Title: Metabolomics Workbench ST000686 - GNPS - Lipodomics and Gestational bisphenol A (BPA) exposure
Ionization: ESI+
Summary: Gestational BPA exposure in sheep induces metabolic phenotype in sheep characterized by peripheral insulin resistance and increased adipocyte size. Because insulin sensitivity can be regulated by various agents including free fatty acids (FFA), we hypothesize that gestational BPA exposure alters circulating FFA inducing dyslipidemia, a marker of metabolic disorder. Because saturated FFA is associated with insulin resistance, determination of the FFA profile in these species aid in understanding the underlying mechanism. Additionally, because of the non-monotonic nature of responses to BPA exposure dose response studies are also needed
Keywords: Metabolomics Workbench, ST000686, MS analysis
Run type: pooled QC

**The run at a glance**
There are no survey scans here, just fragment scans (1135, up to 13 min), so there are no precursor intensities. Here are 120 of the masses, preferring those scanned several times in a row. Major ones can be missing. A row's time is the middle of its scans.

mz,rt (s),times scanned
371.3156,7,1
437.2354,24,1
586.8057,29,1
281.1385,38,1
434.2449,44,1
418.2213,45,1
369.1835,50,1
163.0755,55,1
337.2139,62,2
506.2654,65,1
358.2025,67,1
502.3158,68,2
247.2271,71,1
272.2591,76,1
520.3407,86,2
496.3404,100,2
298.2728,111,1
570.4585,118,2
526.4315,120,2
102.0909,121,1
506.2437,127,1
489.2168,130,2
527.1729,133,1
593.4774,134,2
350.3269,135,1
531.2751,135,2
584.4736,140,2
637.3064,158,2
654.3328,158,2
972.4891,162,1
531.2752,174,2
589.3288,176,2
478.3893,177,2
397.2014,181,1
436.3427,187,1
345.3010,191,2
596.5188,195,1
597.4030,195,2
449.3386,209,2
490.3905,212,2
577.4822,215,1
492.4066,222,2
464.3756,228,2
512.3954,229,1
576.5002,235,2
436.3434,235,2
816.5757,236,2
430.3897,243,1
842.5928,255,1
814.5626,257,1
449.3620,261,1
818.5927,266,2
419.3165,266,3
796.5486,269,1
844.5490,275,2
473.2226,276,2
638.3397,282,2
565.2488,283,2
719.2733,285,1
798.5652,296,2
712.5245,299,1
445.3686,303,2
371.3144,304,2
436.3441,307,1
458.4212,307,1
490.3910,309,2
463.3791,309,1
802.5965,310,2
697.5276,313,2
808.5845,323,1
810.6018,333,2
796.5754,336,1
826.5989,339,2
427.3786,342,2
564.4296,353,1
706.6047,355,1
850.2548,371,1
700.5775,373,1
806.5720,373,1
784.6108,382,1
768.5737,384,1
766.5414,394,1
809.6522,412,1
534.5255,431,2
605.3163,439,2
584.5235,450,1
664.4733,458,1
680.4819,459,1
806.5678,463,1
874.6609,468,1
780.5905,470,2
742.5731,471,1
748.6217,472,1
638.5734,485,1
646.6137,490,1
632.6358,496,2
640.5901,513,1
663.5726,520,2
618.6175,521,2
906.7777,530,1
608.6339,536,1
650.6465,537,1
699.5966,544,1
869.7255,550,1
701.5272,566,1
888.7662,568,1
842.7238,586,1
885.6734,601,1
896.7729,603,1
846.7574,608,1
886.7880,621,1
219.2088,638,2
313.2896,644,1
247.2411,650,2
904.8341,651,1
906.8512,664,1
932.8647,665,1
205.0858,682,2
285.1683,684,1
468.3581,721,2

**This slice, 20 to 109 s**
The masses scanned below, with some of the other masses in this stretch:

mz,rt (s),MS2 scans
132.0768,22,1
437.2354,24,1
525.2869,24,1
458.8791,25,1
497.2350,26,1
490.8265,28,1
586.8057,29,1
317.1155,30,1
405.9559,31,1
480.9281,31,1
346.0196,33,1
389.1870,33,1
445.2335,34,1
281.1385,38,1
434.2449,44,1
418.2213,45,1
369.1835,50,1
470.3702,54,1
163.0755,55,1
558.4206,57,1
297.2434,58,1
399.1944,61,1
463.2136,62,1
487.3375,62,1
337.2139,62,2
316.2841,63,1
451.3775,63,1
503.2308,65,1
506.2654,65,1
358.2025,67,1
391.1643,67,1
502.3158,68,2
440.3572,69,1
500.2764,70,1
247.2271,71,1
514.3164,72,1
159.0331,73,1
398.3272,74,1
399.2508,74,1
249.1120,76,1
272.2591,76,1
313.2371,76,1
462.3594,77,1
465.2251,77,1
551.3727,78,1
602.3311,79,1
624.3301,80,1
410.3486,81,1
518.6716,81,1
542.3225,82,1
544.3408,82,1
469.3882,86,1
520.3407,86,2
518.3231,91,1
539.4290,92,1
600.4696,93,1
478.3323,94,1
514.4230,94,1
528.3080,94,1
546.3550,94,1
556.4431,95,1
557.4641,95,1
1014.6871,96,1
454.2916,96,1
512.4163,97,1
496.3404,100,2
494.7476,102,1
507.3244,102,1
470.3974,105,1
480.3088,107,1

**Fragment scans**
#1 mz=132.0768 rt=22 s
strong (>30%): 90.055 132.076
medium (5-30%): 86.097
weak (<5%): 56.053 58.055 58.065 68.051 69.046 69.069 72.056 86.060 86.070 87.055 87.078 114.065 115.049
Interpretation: Putatively Creatine (C4H9N3O2, [M+H]+): O=C(O)CN(C)C(=N)N.
Assigned peaks:
- 87.055 C3H7N2O+ loss of CH3NO
- 90.055 C3H8NO2+ loss of CH2N2
- 114.065 C4H8N3O+ loss of H2O
- 115.049 C4H7N2O2+ loss of NH3
- 132.076 C4H10N3O2+ (precursor)

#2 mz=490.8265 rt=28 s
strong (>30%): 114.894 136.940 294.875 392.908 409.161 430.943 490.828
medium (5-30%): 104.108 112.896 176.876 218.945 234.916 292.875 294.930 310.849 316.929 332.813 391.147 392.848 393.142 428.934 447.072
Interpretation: Reads as inorganic or metal-containing ion. (p = 0.80)

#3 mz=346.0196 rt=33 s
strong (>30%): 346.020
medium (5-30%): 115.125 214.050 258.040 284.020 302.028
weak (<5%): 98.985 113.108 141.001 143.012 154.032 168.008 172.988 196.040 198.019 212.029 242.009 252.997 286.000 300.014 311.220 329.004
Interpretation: Reads as metal adduct ion. (p = 0.65)

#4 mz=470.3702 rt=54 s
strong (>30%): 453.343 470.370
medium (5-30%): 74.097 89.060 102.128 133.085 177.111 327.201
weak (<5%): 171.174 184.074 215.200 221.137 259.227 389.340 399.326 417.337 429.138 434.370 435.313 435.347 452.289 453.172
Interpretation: Ion formula C23H52NO8+; adduct and structure open. (p = 0.98). Class: Organooxygen compounds.
Assigned peaks:
- 89.060 C4H9O2+
- 133.085 C6H13O3+
- 171.174 C11H23O+
- 177.111 C8H17O4+
- 215.200 C13H27O2+
- 221.137 C10H21O5+
- 327.201 C14H31O8+
- 453.343 C23H49O8+ loss of NH3
- 470.370 C23H52NO8+ (precursor)

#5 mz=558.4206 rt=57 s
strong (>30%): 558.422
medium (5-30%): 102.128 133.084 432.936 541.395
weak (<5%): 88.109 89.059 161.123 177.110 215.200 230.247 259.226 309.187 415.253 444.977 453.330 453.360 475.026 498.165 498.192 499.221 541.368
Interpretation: Fragments with one fitting formula: 102.128 C6H16N+, 89.059 C4H9O2+.

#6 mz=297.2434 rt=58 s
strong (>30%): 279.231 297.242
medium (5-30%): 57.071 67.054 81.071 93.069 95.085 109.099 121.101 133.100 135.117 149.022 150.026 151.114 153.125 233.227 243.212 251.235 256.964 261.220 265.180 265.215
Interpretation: Ion formula C18H33O3+; adduct and structure open. (p = 0.99).
Assigned peaks:
- 67.054 C5H7+
- 81.071 C6H9+
- 93.069 C7H9+
- 95.085 C7H11+
- 121.101 C9H13+
- 135.117 C10H15+
- 233.227 C17H29+ loss of CH2O2 + H2O
- 243.212 C18H27+ loss of 3 H2O
- 251.235 C17H31O+ loss of CH2O2
- 261.220 C18H29O+ loss of 2 H2O
- 265.215 C17H29O2+ loss of CH4O
- 279.231 C18H31O2+ loss of H2O
- 297.242 C18H33O3+ (precursor)

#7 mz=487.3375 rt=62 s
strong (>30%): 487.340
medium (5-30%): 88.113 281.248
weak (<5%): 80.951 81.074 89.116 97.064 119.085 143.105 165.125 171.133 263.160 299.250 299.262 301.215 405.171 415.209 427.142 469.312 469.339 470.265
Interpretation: Fragments with one fitting formula: 119.085 C9H11+, 88.113 C5H14N+.

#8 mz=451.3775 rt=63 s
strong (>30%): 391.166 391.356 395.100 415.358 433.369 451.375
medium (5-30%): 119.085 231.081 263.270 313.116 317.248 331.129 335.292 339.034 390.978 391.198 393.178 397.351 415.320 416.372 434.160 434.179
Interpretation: Best ion formula, uncertain: C28H51O4+.

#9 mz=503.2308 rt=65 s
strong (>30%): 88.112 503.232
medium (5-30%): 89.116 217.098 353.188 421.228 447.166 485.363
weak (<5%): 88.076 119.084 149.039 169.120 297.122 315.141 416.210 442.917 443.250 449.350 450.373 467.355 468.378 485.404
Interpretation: Losses from the precursor: C4H8 to 447.166. Fragments with one fitting formula: 88.112 C5H14N+, 88.076 C4H10NO+.

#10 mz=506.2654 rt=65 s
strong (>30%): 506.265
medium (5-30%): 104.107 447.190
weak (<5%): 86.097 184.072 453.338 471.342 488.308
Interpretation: [M+K]+ of LPC 14:0, C22H46NO7P. (p = 0.90).
Assigned peaks:
- 104.107 C5H14NO+
- 447.190 C19H37KO7P+ loss of C3H9N
- 506.265 C22H46KNO7P+ (precursor)

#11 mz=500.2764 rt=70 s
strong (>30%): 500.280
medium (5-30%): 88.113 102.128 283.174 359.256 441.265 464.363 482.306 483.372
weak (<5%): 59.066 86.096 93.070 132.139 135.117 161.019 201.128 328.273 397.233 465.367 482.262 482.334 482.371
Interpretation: Lipid: LPE 20:5 (C25H42NO7P, [M+H]+).
Assigned peaks:
- 88.113 C5H14N+
- 93.070 C7H9+
- 102.128 C6H16N+
- 132.139 C7H18NO+
- 135.117 C10H15+
- 201.128 C14H17O+
- 359.256 C23H35O3+
- 397.233 C18H38O7P+
- 441.265 C23H40NO5P+•
- 482.262 C25H41NO6P+ loss of H2O
- 500.280 C25H43NO7P+ (precursor)

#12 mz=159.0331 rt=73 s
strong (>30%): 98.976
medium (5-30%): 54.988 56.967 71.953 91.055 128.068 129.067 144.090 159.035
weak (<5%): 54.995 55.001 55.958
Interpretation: Reads as inorganic or metal-containing ion. (p = 0.80)

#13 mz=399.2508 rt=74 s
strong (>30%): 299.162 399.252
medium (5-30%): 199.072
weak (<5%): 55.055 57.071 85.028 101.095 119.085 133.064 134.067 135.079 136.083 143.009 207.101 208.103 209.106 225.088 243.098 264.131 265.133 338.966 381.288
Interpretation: Level 3: C18H39O7P | [M+H]+ | Tri(butoxyethyl)phosphate or isomer | CCCCOCCOP(=O)(OCCOCCCC)OCCOCCCC The spectrum does not separate it from CCCCOC(C)OP(=O)(OC(C)OCCCC)OC(C)OCCCC.
Assigned peaks:
- 55.055 C4H7+
- 101.095 C6H13O+
- 143.009 C2H8O5P+
- 199.072 C6H16O5P+
- 225.088 C8H18O5P+
- 243.098 C8H20O6P+
- 299.162 C12H28O6P+
- 399.252 C18H40O7P+ (precursor)

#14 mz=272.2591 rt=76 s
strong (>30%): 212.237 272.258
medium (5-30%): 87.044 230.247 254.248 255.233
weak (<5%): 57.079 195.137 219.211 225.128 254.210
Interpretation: Ion C16H34NO2+, likely [M+H]+ of C16H33NO2; structure open. (p = 0.97).
Assigned peaks:
- 87.044 C4H7O2+
- 212.237 C14H30N+ loss of C2H4O2
- 230.247 C14H32NO+ loss of C2H2O
- 254.248 C16H32NO+ loss of H2O
- 255.233 C16H31O2+ loss of NH3
- 272.258 C16H34NO2+ (precursor)
Structure candidates for C16H33NO2 [M+H]+, most likely first:
- 13% CCCCCCCCCCCCNCCOC(C)=O (in silico)
- 87% something else

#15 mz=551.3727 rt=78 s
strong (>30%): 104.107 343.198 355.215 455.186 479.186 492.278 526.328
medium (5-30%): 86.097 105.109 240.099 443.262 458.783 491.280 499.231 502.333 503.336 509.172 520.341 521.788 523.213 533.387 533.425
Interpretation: Fragments with one fitting formula: 104.107 C5H14NO+, 86.097 C5H12N+.

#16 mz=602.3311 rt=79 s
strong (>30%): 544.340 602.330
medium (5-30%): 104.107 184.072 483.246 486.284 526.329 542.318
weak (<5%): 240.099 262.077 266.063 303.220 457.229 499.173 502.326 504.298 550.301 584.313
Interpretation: Fragments with one fitting formula: 104.107 C5H14NO+. Candidate ion formulas, none certain: C26H53NO12P+, score 0.12.

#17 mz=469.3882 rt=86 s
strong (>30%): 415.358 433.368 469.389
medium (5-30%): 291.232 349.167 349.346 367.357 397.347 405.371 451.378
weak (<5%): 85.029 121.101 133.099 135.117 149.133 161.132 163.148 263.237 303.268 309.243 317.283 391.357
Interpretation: Ion C28H53O5+, likely [M+H]+ of C28H52O5; structure open. (p = 0.87).
Assigned peaks:
- 263.237 C18H31O+
- 309.243 C19H33O3+
- 349.346 C24H45O+
- 367.357 C24H47O2+
- 397.347 C28H45O+
- 405.371 C27H49O2+ loss of CH2O2 + H2O
- 415.358 C28H47O2+ loss of 3 H2O
- 433.368 C28H49O3+ loss of 2 H2O
- 451.378 C28H51O4+ loss of H2O
- 469.389 C28H53O5+ (precursor)

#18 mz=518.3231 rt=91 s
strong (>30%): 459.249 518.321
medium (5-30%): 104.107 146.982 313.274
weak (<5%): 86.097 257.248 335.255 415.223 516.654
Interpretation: Ion formula C24H50NNaO7P+; adduct and structure open. (p = 1.00). Class: Glycerophospholipids.
Assigned peaks:
- 104.107 C5H14NO+
- 146.982 C2H5NaO4P+
- 313.274 C19H37O3+
- 459.249 C21H41NaO7P+ loss of C3H9N
- 518.321 C24H50NNaO7P+ (precursor)

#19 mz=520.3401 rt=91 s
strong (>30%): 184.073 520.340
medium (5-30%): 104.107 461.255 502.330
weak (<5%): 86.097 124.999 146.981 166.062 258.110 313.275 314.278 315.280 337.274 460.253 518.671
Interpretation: Tentatively the lipid LPC 18:2 (C26H50NO7P, [M+H]+). (p = 0.57).
Assigned peaks:
- 86.097 C5H12N+
- 104.107 C5H14NO+
- 124.999 C2H6O4P+
- 184.073 C5H15NO4P+
- 502.330 C26H49NO6P+ loss of H2O
- 520.340 C26H51NO7P+ (precursor)

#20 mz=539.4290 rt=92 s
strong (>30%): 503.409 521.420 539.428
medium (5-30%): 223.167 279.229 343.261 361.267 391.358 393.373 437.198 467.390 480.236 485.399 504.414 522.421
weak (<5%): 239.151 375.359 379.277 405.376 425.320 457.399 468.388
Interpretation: Ion C32H59O6+, likely [M+H]+ of C32H58O6; structure open. (p = 0.71).
Assigned peaks:
- 391.358 C26H47O2+
- 393.373 C26H49O2+
- 467.390 C32H51O2+
- 485.399 C32H53O3+ loss of 3 H2O
- 503.409 C32H55O4+ loss of 2 H2O
- 521.420 C32H57O5+ loss of H2O
- 539.428 C32H59O6+ (precursor)
Structure candidates for C32H58O6 [M+H]+, most likely first:
- 11% 13,20-dioxodotriacontanedioic acid, O=C(O)CCCCCCCCCCCC(=O)CCCCCCC(=O)CCCCCCCCCCCC(=O)O
- 89% something else

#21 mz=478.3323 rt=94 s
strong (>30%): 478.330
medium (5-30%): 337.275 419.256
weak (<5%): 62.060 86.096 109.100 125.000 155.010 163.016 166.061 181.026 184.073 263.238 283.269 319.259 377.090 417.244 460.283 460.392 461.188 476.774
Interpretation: Best ion formula, uncertain: C24H49NO6P+. Another ion of the same compound would help confirm this. (p = 0.57).
Assigned peaks:
- 62.060 C2H8NO+
- 86.096 C5H12N+
- 109.100 C8H13+
- 125.000 C2H6O4P+
- 155.010 C3H8O5P+
- 166.061 C5H13NO3P+
- 181.026 C5H10O5P+
- 184.073 C5H15NO4P+
- 263.238 C18H31O+
- 337.275 C21H37O3+
- 419.256 C21H40O6P+ loss of C3H9N
- 478.330 C24H49NO6P+ (precursor)

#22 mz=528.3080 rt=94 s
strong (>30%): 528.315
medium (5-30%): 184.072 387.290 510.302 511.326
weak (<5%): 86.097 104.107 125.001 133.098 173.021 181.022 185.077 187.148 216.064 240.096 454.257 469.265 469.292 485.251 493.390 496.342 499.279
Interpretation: The ion is best explained as C27H47NO7P+.
Assigned peaks:
- 86.097 C5H12N+
- 104.107 C5H14NO+
- 184.072 C5H15NO4P+
- 187.148 C14H19+
- 387.290 C25H39O3+
- 499.279 C26H44O7P+ loss of CH3N

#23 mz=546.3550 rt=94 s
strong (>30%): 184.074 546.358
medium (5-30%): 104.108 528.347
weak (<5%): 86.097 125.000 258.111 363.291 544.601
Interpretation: Fragments are those of a lysophosphatidylcholine. Mass fits LPC 20:3, C28H52NO7P, as [M+H]+.
Assigned peaks:
- 125.000 C2H6O4P+
- 184.074 C5H15NO4P+
- 528.347 C28H51NO6P+ loss of H2O
- 546.358 C28H53NO7P+ (precursor)

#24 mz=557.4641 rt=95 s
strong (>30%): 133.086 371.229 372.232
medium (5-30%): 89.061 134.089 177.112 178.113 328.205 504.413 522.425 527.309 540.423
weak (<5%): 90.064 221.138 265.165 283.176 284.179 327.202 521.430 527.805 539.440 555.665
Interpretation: Losses from the precursor: H2O + NH3 to 522.425. Fragments with one fitting formula: 89.061 C4H9O2+.

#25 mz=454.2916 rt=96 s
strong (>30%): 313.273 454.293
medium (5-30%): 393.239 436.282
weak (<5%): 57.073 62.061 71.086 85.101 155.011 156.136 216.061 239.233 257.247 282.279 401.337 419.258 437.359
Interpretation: Fragments are those of a lysophosphatidylethanolamine. Mass fits LPE 16:0, C21H44NO7P, as [M+H]+.
Assigned peaks:
- 313.273 C19H37O3+
- 393.239 C19H38O6P+ loss of C2H7NO
- 436.282 C21H43NO6P+ loss of H2O
- 454.293 C21H45NO7P+ (precursor)

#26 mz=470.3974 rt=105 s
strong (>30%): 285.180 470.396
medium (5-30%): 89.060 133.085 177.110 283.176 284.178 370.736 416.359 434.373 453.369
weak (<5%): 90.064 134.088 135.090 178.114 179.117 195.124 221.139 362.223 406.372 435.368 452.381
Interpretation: Best ion formula, uncertain: C24H54NO7+. The selected precursor is its M+2 isotope peak.

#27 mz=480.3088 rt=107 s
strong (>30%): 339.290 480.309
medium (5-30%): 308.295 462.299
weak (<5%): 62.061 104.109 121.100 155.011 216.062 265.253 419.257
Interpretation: [M+H]+ of LPE 18:1, C23H46NO7P (rule-based lipid annotation).
Assigned peaks:
- 308.295 C20H38NO+
- 339.290 C21H39O3+
- 462.299 C23H45NO6P+ loss of H2O
- 480.309 C23H47NO7P+ (precursor)

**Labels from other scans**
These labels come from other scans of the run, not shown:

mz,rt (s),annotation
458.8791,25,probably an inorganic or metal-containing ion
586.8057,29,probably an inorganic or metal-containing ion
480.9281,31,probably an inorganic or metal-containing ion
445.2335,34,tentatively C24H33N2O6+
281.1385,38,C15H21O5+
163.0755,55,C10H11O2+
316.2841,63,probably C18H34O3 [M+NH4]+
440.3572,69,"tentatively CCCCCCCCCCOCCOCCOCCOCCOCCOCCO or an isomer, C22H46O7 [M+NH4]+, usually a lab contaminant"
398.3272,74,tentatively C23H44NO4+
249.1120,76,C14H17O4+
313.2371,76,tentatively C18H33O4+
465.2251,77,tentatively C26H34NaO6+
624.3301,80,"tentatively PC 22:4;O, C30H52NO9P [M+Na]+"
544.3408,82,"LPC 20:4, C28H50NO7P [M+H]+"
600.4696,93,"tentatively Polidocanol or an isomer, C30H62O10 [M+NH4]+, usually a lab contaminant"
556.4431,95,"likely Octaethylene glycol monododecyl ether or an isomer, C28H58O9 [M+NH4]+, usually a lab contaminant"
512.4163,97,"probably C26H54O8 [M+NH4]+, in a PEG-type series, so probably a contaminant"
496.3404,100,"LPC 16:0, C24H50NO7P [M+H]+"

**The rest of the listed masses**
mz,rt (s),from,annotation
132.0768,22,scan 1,"putatively Creatine, C4H9N3O2 [M+H]+"
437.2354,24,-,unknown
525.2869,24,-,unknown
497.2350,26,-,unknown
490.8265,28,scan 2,probably an inorganic or metal-containing ion
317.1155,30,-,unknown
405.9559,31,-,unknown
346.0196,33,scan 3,probably a metal adduct ion
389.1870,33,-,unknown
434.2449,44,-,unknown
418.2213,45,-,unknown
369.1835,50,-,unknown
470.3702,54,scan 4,C23H52NO8+
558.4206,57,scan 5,unknown
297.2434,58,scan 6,C18H33O3+
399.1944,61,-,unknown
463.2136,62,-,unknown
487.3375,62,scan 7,unknown
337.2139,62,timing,probably [M+K]+ of the molecule that gives 316.2841 (C18H34O3)
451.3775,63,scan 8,tentatively C28H51O4+
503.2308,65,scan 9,unknown
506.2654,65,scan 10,"LPC 14:0, C22H46NO7P [M+K]+"
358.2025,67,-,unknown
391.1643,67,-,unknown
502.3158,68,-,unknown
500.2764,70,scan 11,"LPE 20:5, C25H42NO7P [M+H]+"
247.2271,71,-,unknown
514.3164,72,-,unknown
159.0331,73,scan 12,probably an inorganic or metal-containing ion
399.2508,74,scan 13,"tentatively Tri(butoxyethyl)phosphate or an isomer, C18H39O7P [M+H]+, usually a lab contaminant"
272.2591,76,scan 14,probably C16H33NO2 [M+H]+
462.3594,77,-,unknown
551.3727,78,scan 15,unknown
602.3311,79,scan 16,unknown
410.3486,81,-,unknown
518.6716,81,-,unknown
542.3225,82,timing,probably [M+Na]+ of the molecule that gives 520.3407 (tentatively LPC 18:2)
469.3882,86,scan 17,probably C28H52O5 [M+H]+
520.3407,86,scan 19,"tentatively LPC 18:2, C26H50NO7P [M+H]+"
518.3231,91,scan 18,C24H50NNaO7P+
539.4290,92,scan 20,probably C32H58O6 [M+H]+
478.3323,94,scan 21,tentatively C24H49NO6P+
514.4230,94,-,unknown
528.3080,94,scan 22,C27H47NO7P+
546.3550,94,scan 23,"LPC 20:3, C28H52NO7P [M+H]+"
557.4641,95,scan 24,unknown
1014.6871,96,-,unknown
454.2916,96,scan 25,"LPE 16:0, C21H44NO7P [M+H]+"
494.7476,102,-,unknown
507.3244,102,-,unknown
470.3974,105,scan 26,perhaps an isotope peak of C24H54NO7+
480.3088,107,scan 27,"LPE 18:1, C23H46NO7P [M+H]+"

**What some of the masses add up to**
- At 63 s, 2 masses probably come from one molecule, C18H34O3: 316.2841 [M+NH4]+ and 337.2139 [M+K]+.
- At 86 s, 2 masses probably come from one molecule, tentatively LPC 18:2 (C26H50NO7P): 520.3407 [M+H]+ and 542.3225 [M+Na]+.